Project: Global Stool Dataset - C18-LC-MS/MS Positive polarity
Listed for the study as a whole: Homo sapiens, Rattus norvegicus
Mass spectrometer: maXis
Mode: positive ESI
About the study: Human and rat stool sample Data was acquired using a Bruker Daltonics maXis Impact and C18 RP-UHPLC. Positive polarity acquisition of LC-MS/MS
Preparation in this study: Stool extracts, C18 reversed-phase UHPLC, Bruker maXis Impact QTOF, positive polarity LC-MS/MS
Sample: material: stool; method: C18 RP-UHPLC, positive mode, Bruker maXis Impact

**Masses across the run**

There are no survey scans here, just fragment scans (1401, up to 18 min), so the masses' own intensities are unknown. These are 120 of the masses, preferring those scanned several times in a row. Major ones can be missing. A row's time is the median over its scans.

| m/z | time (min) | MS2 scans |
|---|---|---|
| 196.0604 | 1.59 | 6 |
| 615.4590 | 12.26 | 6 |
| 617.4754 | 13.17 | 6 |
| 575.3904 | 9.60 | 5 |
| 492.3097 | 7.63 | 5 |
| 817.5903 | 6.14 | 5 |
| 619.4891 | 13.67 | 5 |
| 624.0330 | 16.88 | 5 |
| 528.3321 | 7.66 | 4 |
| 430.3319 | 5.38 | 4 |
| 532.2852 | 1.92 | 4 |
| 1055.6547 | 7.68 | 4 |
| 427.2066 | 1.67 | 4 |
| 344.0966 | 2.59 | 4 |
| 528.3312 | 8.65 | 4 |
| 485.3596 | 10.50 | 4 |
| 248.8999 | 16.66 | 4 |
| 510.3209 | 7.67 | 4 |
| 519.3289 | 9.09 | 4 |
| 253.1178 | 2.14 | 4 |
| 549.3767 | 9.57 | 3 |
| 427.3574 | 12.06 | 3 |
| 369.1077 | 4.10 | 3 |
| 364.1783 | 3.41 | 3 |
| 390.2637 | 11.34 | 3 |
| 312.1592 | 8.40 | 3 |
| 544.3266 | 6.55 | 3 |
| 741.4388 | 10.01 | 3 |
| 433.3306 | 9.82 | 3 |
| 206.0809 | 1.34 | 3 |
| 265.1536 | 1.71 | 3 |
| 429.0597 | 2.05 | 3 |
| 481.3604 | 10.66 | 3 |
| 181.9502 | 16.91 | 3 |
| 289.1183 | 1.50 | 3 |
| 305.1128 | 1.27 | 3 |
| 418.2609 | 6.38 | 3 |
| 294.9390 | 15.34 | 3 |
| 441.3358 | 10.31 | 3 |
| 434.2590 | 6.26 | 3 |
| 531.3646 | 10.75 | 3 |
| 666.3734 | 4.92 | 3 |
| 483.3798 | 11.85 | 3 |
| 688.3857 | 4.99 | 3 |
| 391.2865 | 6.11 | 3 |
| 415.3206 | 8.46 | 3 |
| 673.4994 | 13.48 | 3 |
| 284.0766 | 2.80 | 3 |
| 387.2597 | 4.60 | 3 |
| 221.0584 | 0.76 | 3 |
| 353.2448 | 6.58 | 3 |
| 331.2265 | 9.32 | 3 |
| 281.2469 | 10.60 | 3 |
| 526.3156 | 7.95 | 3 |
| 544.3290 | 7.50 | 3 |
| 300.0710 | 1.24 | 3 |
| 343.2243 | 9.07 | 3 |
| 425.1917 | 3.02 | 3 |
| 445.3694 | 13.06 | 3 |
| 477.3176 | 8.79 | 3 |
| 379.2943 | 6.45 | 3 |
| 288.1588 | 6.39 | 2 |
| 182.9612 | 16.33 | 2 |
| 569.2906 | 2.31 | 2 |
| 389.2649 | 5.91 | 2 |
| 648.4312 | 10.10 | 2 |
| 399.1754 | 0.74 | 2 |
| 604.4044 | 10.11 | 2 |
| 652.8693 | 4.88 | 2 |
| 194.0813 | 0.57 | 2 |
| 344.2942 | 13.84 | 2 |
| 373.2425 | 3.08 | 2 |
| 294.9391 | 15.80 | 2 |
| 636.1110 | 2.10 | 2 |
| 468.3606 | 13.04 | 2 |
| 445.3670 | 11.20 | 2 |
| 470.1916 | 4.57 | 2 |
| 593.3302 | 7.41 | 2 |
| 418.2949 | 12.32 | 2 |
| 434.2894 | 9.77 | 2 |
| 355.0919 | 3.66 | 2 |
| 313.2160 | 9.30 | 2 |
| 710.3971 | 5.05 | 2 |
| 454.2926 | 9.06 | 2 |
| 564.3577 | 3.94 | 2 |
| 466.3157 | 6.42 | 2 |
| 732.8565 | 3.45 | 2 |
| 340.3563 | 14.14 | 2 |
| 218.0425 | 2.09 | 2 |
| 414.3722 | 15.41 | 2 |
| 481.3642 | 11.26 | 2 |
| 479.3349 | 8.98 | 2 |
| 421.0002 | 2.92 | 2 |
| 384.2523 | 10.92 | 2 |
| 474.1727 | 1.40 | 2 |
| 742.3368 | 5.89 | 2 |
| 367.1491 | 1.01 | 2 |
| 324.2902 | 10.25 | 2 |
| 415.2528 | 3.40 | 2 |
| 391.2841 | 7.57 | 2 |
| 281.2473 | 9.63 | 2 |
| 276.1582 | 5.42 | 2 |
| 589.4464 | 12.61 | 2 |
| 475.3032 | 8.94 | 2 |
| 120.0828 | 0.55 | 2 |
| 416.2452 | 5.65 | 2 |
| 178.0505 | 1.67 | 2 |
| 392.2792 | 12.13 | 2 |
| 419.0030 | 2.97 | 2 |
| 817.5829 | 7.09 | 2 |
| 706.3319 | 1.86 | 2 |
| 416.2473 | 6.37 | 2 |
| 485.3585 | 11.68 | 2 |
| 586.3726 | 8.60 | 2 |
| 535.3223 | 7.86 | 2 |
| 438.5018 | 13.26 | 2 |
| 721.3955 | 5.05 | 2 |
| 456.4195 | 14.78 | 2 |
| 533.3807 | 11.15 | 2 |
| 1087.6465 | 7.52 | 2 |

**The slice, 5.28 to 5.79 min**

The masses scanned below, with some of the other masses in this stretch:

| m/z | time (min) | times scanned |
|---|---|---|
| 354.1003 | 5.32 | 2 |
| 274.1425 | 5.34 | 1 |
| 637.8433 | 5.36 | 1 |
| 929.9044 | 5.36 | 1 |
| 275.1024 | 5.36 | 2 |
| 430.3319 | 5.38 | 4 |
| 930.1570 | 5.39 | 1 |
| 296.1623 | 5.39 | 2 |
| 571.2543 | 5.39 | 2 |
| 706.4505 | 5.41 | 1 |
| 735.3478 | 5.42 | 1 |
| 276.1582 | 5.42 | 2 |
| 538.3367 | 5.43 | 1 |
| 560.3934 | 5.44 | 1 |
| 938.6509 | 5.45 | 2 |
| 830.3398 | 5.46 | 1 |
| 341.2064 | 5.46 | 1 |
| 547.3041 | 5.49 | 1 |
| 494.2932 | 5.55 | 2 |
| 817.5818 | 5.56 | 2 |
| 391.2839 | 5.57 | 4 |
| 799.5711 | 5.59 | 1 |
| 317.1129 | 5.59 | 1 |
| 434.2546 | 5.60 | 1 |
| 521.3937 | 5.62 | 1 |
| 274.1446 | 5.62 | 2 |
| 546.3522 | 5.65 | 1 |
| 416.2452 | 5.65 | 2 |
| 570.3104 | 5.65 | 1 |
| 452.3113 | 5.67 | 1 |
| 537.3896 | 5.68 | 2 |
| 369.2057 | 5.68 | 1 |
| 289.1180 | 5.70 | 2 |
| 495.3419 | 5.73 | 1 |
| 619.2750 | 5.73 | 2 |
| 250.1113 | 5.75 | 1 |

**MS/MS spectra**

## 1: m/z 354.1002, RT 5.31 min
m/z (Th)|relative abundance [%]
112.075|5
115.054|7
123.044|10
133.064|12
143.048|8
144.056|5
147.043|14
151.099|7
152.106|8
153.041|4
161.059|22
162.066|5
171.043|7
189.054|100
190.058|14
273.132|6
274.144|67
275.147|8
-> C16H20NO6S+; most likely C16H19NO6S as [M+H]+. No structure assigned.
Peaks:
112.075 C6H10NO+
115.054 C9H7+
123.044 C7H7O2+
133.064 C9H9O+
143.048 C10H7O+
147.043 C9H7O2+
152.106 C9H14NO+
161.059 C10H9O2+
171.043 C11H7O2+
189.054 C11H9O3+
274.144 C16H20NO3+
Ranked candidates for C16H19NO6S [M+H]+:
O=C(C=CC=Cc1ccc(O)c(OS(=O)(=O)O)c1)N1CCCCC1 (in silico): 0.08
O=C(C=CC=Cc1ccc(OS(=O)(=O)O)c(O)c1)N1CCCCC1 (in silico): 0.07
not listed: 0.85

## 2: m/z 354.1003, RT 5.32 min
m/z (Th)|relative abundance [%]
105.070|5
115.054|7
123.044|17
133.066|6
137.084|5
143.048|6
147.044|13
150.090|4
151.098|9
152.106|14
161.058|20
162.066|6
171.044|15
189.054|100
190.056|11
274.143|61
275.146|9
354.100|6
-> C16H20NO6S+; most likely C16H19NO6S as [M+H]+. No structure assigned.
Peaks:
105.070 C8H9+
115.054 C9H7+
123.044 C7H7O2+
133.066 C9H9O+
143.048 C10H7O+
147.044 C9H7O2+
150.090 C9H12NO+
152.106 C9H14NO+
161.058 C10H9O2+
171.044 C11H7O2+
189.054 C11H9O3+
274.143 C16H20NO3+
354.100 C16H20NO6S+ (precursor)
Ranked candidates for C16H19NO6S [M+H]+:
O=C(C=CC=Cc1ccc(O)c(OS(=O)(=O)O)c1)N1CCCCC1 (in silico): 0.08
O=C(C=CC=Cc1ccc(OS(=O)(=O)O)c(O)c1)N1CCCCC1 (in silico): 0.07
not listed: 0.85

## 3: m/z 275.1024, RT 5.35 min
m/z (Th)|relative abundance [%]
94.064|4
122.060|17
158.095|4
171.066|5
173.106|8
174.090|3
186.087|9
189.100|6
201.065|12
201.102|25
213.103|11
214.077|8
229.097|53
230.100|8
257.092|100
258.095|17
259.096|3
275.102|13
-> C14H15N2O4+; most likely C14H14N2O4 as [M+H]+. No structure assigned. Likely class: Pyridines and derivatives.
Peaks:
122.060 C7H8NO+
158.095 C11H12N+
173.106 C11H13N2+
189.100 C11H13N2O+
201.065 C11H9N2O2+
201.102 C12H13N2O+
213.103 C13H13N2O+
229.097 C13H13N2O2+
257.092 C14H13N2O3+
275.102 C14H15N2O4+ (precursor)

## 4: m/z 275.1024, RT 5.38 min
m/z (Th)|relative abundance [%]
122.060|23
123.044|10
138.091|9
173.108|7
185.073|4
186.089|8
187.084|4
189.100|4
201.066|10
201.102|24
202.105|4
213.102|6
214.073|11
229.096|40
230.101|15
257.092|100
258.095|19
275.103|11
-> C14H15N2O4+; most likely C14H14N2O4 as [M+H]+. No structure assigned. Likely class: Pyridines and derivatives.
Peaks:
122.060 C7H8NO+
123.044 C7H7O2+
138.091 C8H12NO+
173.108 C11H13N2+
186.089 C12H12NO+
201.066 C11H9N2O2+
201.102 C12H13N2O+
213.102 C13H13N2O+
229.096 C13H13N2O2+
257.092 C14H13N2O3+
275.103 C14H15N2O4+ (precursor)

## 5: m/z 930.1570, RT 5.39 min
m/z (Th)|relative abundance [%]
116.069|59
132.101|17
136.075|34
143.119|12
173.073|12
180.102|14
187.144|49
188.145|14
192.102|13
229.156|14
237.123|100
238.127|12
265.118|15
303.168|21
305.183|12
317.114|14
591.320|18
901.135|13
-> Low-mass fragments fit 116.069 C5H10NO2+.

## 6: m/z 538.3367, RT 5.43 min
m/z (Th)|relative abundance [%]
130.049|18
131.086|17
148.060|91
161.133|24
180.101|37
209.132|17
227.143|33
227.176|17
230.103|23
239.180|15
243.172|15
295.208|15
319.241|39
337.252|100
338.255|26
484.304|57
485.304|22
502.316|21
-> C29H47NO8, [M+H]+: Glu-CA or an isomer (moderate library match). CC(CCC(=O)NC(CCC(=O)O)C(=O)O)C1CCC2C3C(O)CC4CC(O)CCC4(C)C3CC(O)C12C.
Peaks:
130.049 C5H8NO3+
148.060 C5H10NO4+
161.133 C12H17+
209.132 C16H17+
227.143 C16H19O+
230.103 C10H16NO5+
243.172 C17H23O+
295.208 C14H31O6+
484.304 C29H42NO5+
502.316 C29H44NO6+

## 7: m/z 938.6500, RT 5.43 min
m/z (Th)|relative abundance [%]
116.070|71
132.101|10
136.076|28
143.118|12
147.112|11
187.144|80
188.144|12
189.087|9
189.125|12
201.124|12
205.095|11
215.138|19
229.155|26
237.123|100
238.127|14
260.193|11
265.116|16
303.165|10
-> Low-mass fragments fit 116.070 C5H10NO2+.

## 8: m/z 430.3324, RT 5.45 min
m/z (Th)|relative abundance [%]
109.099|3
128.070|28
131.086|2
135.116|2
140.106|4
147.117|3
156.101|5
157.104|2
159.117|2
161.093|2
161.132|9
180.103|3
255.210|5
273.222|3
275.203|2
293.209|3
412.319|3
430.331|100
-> Composition C27H44NO3+; not identified further. Likely class: Steroids and steroid derivatives.
Peaks:
128.070 C6H10NO2+
131.086 C10H11+
135.116 C10H15+
140.106 C8H14NO+
147.117 C11H15+
156.101 C8H14NO2+
159.117 C12H15+
161.132 C12H17+
255.210 C19H27+
273.222 C19H29O+
293.209 C18H29O3+
412.319 C27H42NO2+
430.331 C27H44NO3+ (precursor)

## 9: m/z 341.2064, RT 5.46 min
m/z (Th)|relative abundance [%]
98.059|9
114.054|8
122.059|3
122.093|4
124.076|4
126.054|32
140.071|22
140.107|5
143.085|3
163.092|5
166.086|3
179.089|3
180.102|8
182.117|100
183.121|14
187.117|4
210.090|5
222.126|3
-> Ion formula probably C17H29N2O5+.
Peaks:
98.059 C5H8NO+
114.054 C5H8NO2+
126.054 C6H8NO2+
140.071 C7H10NO2+
140.107 C8H14NO+
180.102 C10H14NO2+
182.117 C10H16NO2+
210.090 C14H12NO+

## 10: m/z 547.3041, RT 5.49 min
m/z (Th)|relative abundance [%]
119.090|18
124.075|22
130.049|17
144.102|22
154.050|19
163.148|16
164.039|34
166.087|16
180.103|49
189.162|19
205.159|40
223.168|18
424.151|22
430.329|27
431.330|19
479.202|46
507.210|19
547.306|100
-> Low-mass fragments fit 163.148 C12H19+.

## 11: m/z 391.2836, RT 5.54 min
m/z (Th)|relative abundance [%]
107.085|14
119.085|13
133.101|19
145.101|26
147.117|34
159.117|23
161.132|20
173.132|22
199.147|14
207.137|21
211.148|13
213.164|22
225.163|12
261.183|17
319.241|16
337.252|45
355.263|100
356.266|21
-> Level 2: cholic acid | C24H40O5 | [M+H-H2O]+ | CC(CCC(=O)O)C1CCC2C3C(O)CC4CC(O)CCC4(C)C3CC(O)C12C The spectrum does not separate it from 3a,4b,7a-trihydroxy-5b-cholanoic acid (CC(CCC(=O)O)C1CCC2C3C(O)CC4C(O)C(O)CCC4(C)C3CCC12C). Compound class: Lipids and lipid-like molecules > Steroids and steroid derivatives.
Peaks:
107.085 C8H11+
119.085 C9H11+
133.101 C10H13+
145.101 C11H13+
147.117 C11H15+
159.117 C12H15+
161.132 C12H17+
173.132 C13H17+
199.147 C15H19+
207.137 C13H19O2+
211.148 C16H19+
213.164 C16H21+
261.183 C17H25O2+
319.241 C24H31+
337.252 C24H33O+
355.263 C24H35O2+

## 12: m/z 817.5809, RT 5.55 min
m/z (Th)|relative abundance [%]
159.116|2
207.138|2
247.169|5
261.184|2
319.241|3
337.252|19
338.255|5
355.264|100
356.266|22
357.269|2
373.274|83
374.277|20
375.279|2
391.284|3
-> Elutes with scan 11, and the two masses fit one molecule, C24H40O5, as [M+H-H2O]+ there and [2M+H]+ here. The ion is then C48H81O10+.
Peaks:
247.169 C16H23O2+
337.252 C24H33O+
355.264 C24H35O2+
373.274 C24H37O3+

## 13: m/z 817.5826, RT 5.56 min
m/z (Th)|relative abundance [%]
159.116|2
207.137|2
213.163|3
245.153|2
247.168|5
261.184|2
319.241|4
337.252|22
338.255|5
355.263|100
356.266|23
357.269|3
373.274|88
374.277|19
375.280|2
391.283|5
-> Elutes with scan 11, and together they fit one molecule, C24H40O5, as [M+H-H2O]+ there and [2M+H]+ here. So this ion is probably C48H81O10+.
Peaks:
247.168 C16H23O2+
337.252 C24H33O+
355.263 C24H35O2+
373.274 C24H37O3+
391.283 C24H39O4+

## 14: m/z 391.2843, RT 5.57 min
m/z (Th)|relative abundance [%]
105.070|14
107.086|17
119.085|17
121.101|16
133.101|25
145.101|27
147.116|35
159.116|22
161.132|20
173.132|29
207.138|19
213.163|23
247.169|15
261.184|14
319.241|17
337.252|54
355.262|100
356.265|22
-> cholic acid, C24H40O5, [M+H-H2O]+, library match (level 2). SMILES C1C2C(C(O)CC3CC(O)CCC32C)C2CCC(C(C)CCC(=O)O)C2(C)C1O. Class: Lipids and lipid-like molecules > Steroids and steroid derivatives.
Peaks:
105.070 C8H9+
107.086 C8H11+
119.085 C9H11+
121.101 C9H13+
133.101 C10H13+
145.101 C11H13+
147.116 C11H15+
159.116 C12H15+
161.132 C12H17+
173.132 C13H17+
207.138 C13H19O2+
213.163 C16H21+
247.169 C16H23O2+
261.184 C17H25O2+
319.241 C24H31+
337.252 C24H33O+
355.262 C24H35O2+

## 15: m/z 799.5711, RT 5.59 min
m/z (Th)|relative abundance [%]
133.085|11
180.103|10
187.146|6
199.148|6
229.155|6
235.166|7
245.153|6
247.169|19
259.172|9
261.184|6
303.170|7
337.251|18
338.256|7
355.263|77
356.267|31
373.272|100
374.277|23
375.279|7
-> Composition C48H79O9+; not identified further. This ion alone may not settle the call.
Peaks:
199.148 C15H19+
245.153 C16H21O2+
247.169 C16H23O2+
261.184 C17H25O2+
337.251 C24H33O+
355.263 C24H35O2+
373.272 C24H37O3+

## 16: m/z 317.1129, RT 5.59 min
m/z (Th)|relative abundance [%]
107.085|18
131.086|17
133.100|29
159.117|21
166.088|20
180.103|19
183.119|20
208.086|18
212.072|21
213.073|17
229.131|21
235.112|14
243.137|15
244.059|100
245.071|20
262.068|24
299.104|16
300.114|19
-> Low-mass fragments fit 159.117 C12H15+, 131.086 C10H11+, 107.085 C8H11+.

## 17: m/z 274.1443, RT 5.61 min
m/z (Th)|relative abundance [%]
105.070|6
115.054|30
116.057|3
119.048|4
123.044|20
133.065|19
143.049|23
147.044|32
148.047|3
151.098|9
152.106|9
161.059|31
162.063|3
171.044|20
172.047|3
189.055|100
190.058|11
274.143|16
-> Composition C16H20NO3+; not identified further.
Peaks:
105.070 C8H9+
115.054 C9H7+
123.044 C7H7O2+
133.065 C9H9O+
143.049 C10H7O+
147.044 C9H7O2+
152.106 C9H14NO+
161.059 C10H9O2+
171.044 C11H7O2+
189.055 C11H9O3+
274.143 C16H20NO3+ (precursor)

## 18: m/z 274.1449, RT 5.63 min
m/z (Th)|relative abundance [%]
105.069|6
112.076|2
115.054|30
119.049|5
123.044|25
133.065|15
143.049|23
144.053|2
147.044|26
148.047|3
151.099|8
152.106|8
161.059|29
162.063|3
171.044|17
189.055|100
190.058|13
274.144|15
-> Composition C16H20NO3+; not identified further.
Peaks:
105.069 C8H9+
115.054 C9H7+
119.049 C8H7O+
123.044 C7H7O2+
133.065 C9H9O+
143.049 C10H7O+
147.044 C9H7O2+
152.106 C9H14NO+
161.059 C10H9O2+
171.044 C11H7O2+
189.055 C11H9O3+
274.144 C16H20NO3+ (precursor)

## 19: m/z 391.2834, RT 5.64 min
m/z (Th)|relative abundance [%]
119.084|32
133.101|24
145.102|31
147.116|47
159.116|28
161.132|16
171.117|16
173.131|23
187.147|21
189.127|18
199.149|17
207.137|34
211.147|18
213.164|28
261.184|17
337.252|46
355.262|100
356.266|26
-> Neutral formula C24H40O5 ([M+H-H2O]+); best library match cholic acid, SMILES CC(CCC(=O)O)C1CCC2C3C(O)CC4CC(O)CCC4(C)C3CC(O)C12C. Class: Lipids and lipid-like molecules / Steroids and steroid derivatives.
Peaks:
119.084 C9H11+
133.101 C10H13+
145.102 C11H13+
147.116 C11H15+
159.116 C12H15+
161.132 C12H17+
171.117 C13H15+
173.131 C13H17+
187.147 C14H19+
189.127 C13H17O+
199.149 C15H19+
207.137 C13H19O2+
211.147 C16H19+
213.164 C16H21+
261.184 C17H25O2+
337.252 C24H33O+
355.262 C24H35O2+

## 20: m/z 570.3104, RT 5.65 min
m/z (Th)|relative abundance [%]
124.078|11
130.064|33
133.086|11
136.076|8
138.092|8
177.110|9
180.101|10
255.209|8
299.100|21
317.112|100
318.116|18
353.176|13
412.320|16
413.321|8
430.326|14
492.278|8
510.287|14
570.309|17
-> Ion formula probably C29H48NO8S+.
Peaks:
130.064 C9H8N+
136.076 C8H10NO+
138.092 C8H12NO+
180.101 C10H14NO2+
255.209 C19H27+
353.176 C19H29O4S+
492.278 C27H42NO5S+
510.287 C27H44NO6S+
570.309 C29H48NO8S+ (precursor)

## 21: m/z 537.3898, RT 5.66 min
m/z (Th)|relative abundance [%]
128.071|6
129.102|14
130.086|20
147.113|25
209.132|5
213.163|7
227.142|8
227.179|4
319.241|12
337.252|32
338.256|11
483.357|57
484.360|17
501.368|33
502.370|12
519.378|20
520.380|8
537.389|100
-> C30H53N2O6+; most likely C30H52N2O6 as [M+H]+. No structure assigned. Likely class: Steroids and steroid derivatives.
Peaks:
128.071 C6H10NO2+
129.102 C6H13N2O+
130.086 C6H12NO2+
147.113 C6H15N2O2+
209.132 C16H17+
213.163 C16H21+
227.142 C16H19O+
227.179 C17H23+
483.357 C30H47N2O3+
501.368 C30H49N2O4+
519.378 C30H51N2O5+
537.389 C30H53N2O6+ (precursor)

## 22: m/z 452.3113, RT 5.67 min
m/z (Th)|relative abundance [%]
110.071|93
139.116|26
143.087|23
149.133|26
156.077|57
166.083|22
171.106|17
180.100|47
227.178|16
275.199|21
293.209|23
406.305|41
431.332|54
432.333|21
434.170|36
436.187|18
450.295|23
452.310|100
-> Ion formula probably C24H42N3O5+.
Peaks:
110.071 C5H8N3+
149.133 C11H17+
156.077 C6H10N3O2+
166.083 C4H12N3O4+
180.100 C10H14NO2+
227.178 C17H23+
275.199 C18H27O2+
293.209 C18H29O3+
406.305 C23H40N3O3+
452.310 C24H42N3O5+ (precursor)
Ranked candidates for C24H41N3O5 [M+H]+:
O=C(O)CCCCCCCCCCCCCCCCC(=O)NC(Cc1cnc[nH]1)C(=O)O (in silico): 0.11
not listed: 0.89

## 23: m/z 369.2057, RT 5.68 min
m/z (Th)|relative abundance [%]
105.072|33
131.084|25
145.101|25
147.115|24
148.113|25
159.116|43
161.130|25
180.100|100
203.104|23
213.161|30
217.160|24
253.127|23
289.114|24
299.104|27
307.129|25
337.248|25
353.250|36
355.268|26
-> Ion formula probably C23H29O4+. Some main peaks are unassigned, so the spectrum may be mixed.

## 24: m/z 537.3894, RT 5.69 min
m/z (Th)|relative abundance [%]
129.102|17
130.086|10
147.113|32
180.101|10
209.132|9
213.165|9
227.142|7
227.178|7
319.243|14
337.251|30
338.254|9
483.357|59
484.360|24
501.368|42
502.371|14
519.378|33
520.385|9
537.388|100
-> [M+H]+ of Lys-CA (C30H52N2O6); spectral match. OC1CC2C(C(O)CC3CC(O)CCC32C)C2CCC(C(C)CCC(=O)NC(CCCCN)C(=O)O)C12C.
Peaks:
129.102 C6H13N2O+
130.086 C6H12NO2+ (*C(CCCCN)C(=O)O)
147.113 C6H15N2O2+ (*NC(CCCCN)C(=O)O)
209.132 C16H17+
213.165 C16H21+
227.142 C16H19O+
227.178 C17H23+
483.357 C30H47N2O3+
501.368 C30H49N2O4+
519.378 C30H51N2O5+
537.388 C30H53N2O6+ (precursor)

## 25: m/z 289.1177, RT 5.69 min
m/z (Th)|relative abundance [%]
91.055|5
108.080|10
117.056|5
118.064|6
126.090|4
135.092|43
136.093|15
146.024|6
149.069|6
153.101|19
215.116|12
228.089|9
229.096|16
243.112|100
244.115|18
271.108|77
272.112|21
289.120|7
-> Composition C15H17N2O4+; not identified further. Likely class: Organooxygen compounds.
Peaks:
91.055 C7H7+
108.080 C7H10N+
118.064 C8H8N+
126.090 C7H12NO+
135.092 C8H11N2+
149.069 C8H9N2O+
153.101 C8H13N2O+
215.116 C13H15N2O+
229.096 C13H13N2O2+
243.112 C14H15N2O2+
271.108 C15H15N2O3+
289.120 C15H17N2O4+ (precursor)

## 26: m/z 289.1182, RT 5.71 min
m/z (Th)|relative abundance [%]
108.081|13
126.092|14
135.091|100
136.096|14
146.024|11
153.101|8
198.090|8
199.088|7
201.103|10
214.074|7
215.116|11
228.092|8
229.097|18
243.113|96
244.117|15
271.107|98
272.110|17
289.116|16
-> Composition C15H17N2O4+; not identified further. Likely class: Organooxygen compounds.
Peaks:
108.081 C7H10N+
126.092 C7H12NO+
135.091 C8H11N2+
153.101 C8H13N2O+
198.090 C13H12NO+
201.103 C12H13N2O+
215.116 C13H15N2O+
229.097 C13H13N2O2+
243.113 C14H15N2O2+
271.107 C15H15N2O3+
289.116 C15H17N2O4+ (precursor)

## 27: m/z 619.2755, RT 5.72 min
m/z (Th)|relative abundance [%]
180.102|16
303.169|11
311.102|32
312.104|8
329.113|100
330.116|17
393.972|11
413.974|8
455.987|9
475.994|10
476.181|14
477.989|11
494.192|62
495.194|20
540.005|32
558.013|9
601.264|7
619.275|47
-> C33H39N4O8+; most likely C33H38N4O8 as [M+H]+. No structure assigned. Likely class: Tetrapyrroles and derivatives.
Peaks:
180.102 C10H14NO2+
303.169 C17H23N2O3+
311.102 C17H15N2O4+
329.113 C17H17N2O5+
601.264 C33H37N4O7+
619.275 C33H39N4O8+ (precursor)

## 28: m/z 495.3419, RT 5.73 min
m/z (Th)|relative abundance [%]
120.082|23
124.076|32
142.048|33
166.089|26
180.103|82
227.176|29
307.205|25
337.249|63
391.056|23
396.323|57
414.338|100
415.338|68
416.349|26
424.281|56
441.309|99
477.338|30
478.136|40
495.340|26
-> C27H47N2O6+; most likely C27H46N2O6 as [M+H]+. No structure assigned. Likely class: Steroids and steroid derivatives. This scan alone may not settle the call.
Peaks:
124.076 C7H10NO+
180.103 C10H14NO2+
227.176 C12H23N2O2+
441.309 C27H41N2O3+
495.340 C27H47N2O6+ (precursor)
Ranked candidates for C27H46N2O6 [M+H]+:
CC(CCC(=O)NCC(N)C(=O)O)C1CCC2C3C(O)CC4CC(O)CCC4(C)C3CC(O)C12C (in silico): 0.06
CC(CCC(=O)NC(CN)C(=O)O)C1CCC2C3C(O)CC4CC(O)CCC4(C)C3CC(O)C12C (in silico): 0.05
not listed: 0.89

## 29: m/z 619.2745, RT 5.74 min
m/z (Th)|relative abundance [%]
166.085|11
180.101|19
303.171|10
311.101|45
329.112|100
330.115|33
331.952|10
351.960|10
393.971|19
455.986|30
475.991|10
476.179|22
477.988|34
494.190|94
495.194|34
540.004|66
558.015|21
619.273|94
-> C33H39N4O8+; most likely C33H38N4O8 as [M+H]+. No structure assigned. Likely class: Tetrapyrroles and derivatives.
Peaks:
166.085 C9H12NO2+
180.101 C10H14NO2+
303.171 C17H23N2O3+
311.101 C17H15N2O4+
329.112 C17H17N2O5+
476.179 C26H26N3O6+
619.273 C33H39N4O8+ (precursor)

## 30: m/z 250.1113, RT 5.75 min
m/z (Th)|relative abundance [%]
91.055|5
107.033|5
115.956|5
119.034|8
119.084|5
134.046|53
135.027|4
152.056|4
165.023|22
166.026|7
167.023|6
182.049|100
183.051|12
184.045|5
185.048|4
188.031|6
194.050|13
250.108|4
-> C11H16N5S+; most likely C11H15N5S as [M+H]+. No structure assigned. Likely class: Imidazopyrimidines.
Peaks:
119.034 C5H3N4+
134.046 C5H4N5+
165.023 C6H5N4S+
182.049 C6H8N5S+
194.050 C7H8N5S+
Ranked candidates for C11H15N5S [M+H]+:
N-(3-methylbut-2-enyl)-2-methylsulfanyl-7H-purin-6-amine, CSc1nc(NCC=C(C)C)c2[nH]cnc2n1: 0.34
not listed: 0.66

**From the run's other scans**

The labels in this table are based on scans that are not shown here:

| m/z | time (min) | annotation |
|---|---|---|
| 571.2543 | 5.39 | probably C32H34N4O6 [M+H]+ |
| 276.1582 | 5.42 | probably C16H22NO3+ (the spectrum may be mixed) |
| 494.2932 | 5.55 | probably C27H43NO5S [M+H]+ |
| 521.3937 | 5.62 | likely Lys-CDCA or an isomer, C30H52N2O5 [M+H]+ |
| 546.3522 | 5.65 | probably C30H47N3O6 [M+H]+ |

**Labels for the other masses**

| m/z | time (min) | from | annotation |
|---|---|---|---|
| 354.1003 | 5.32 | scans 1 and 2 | probably C16H19NO6S [M+H]+ |
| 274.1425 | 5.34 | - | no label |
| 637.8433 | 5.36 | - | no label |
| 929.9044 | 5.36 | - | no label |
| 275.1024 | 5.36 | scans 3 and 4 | probably C14H14N2O4 [M+H]+ |
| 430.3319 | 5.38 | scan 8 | C27H44NO3+ |
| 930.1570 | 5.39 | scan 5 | no label |
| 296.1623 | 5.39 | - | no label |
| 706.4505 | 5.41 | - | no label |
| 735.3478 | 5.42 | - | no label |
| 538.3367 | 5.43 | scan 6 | tentatively Glu-CA or an isomer, C29H47NO8 [M+H]+ |
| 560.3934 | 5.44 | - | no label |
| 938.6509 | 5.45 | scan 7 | no label |
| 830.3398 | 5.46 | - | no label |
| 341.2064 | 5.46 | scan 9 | tentatively C17H29N2O5+ |
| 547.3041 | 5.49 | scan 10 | no label |
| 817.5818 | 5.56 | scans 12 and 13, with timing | probably [2M+H]+ of the molecule that gives 391.2839 (putatively cholic acid or an isomer) |
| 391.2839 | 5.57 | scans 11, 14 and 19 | putatively cholic acid or an isomer, C24H40O5 [M+H-H2O]+ |
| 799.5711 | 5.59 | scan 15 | probably C48H79O9+ |
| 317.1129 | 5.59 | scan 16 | no label |
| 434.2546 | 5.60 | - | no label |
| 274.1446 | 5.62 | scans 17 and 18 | C16H20NO3+ |
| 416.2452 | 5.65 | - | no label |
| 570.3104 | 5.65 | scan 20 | tentatively C29H48NO8S+ |
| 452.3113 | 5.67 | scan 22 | tentatively C24H42N3O5+ |
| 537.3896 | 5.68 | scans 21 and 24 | putatively Lys-CA, C30H52N2O6 [M+H]+ |
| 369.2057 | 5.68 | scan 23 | tentatively C23H29O4+ (the spectrum may be mixed) |
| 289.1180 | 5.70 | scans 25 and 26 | C15H17N2O4+ |
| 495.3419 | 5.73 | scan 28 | probably C27H46N2O6 [M+H]+ |
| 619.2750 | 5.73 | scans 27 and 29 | probably C33H38N4O8 [M+H]+ |
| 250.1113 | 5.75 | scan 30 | probably C11H15N5S [M+H]+ |

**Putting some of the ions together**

- At 5.57 min, 2 masses probably come from one molecule, putatively cholic acid or an isomer (C24H40O5): 391.2839 [M+H-H2O]+ and 817.5818 [2M+H]+.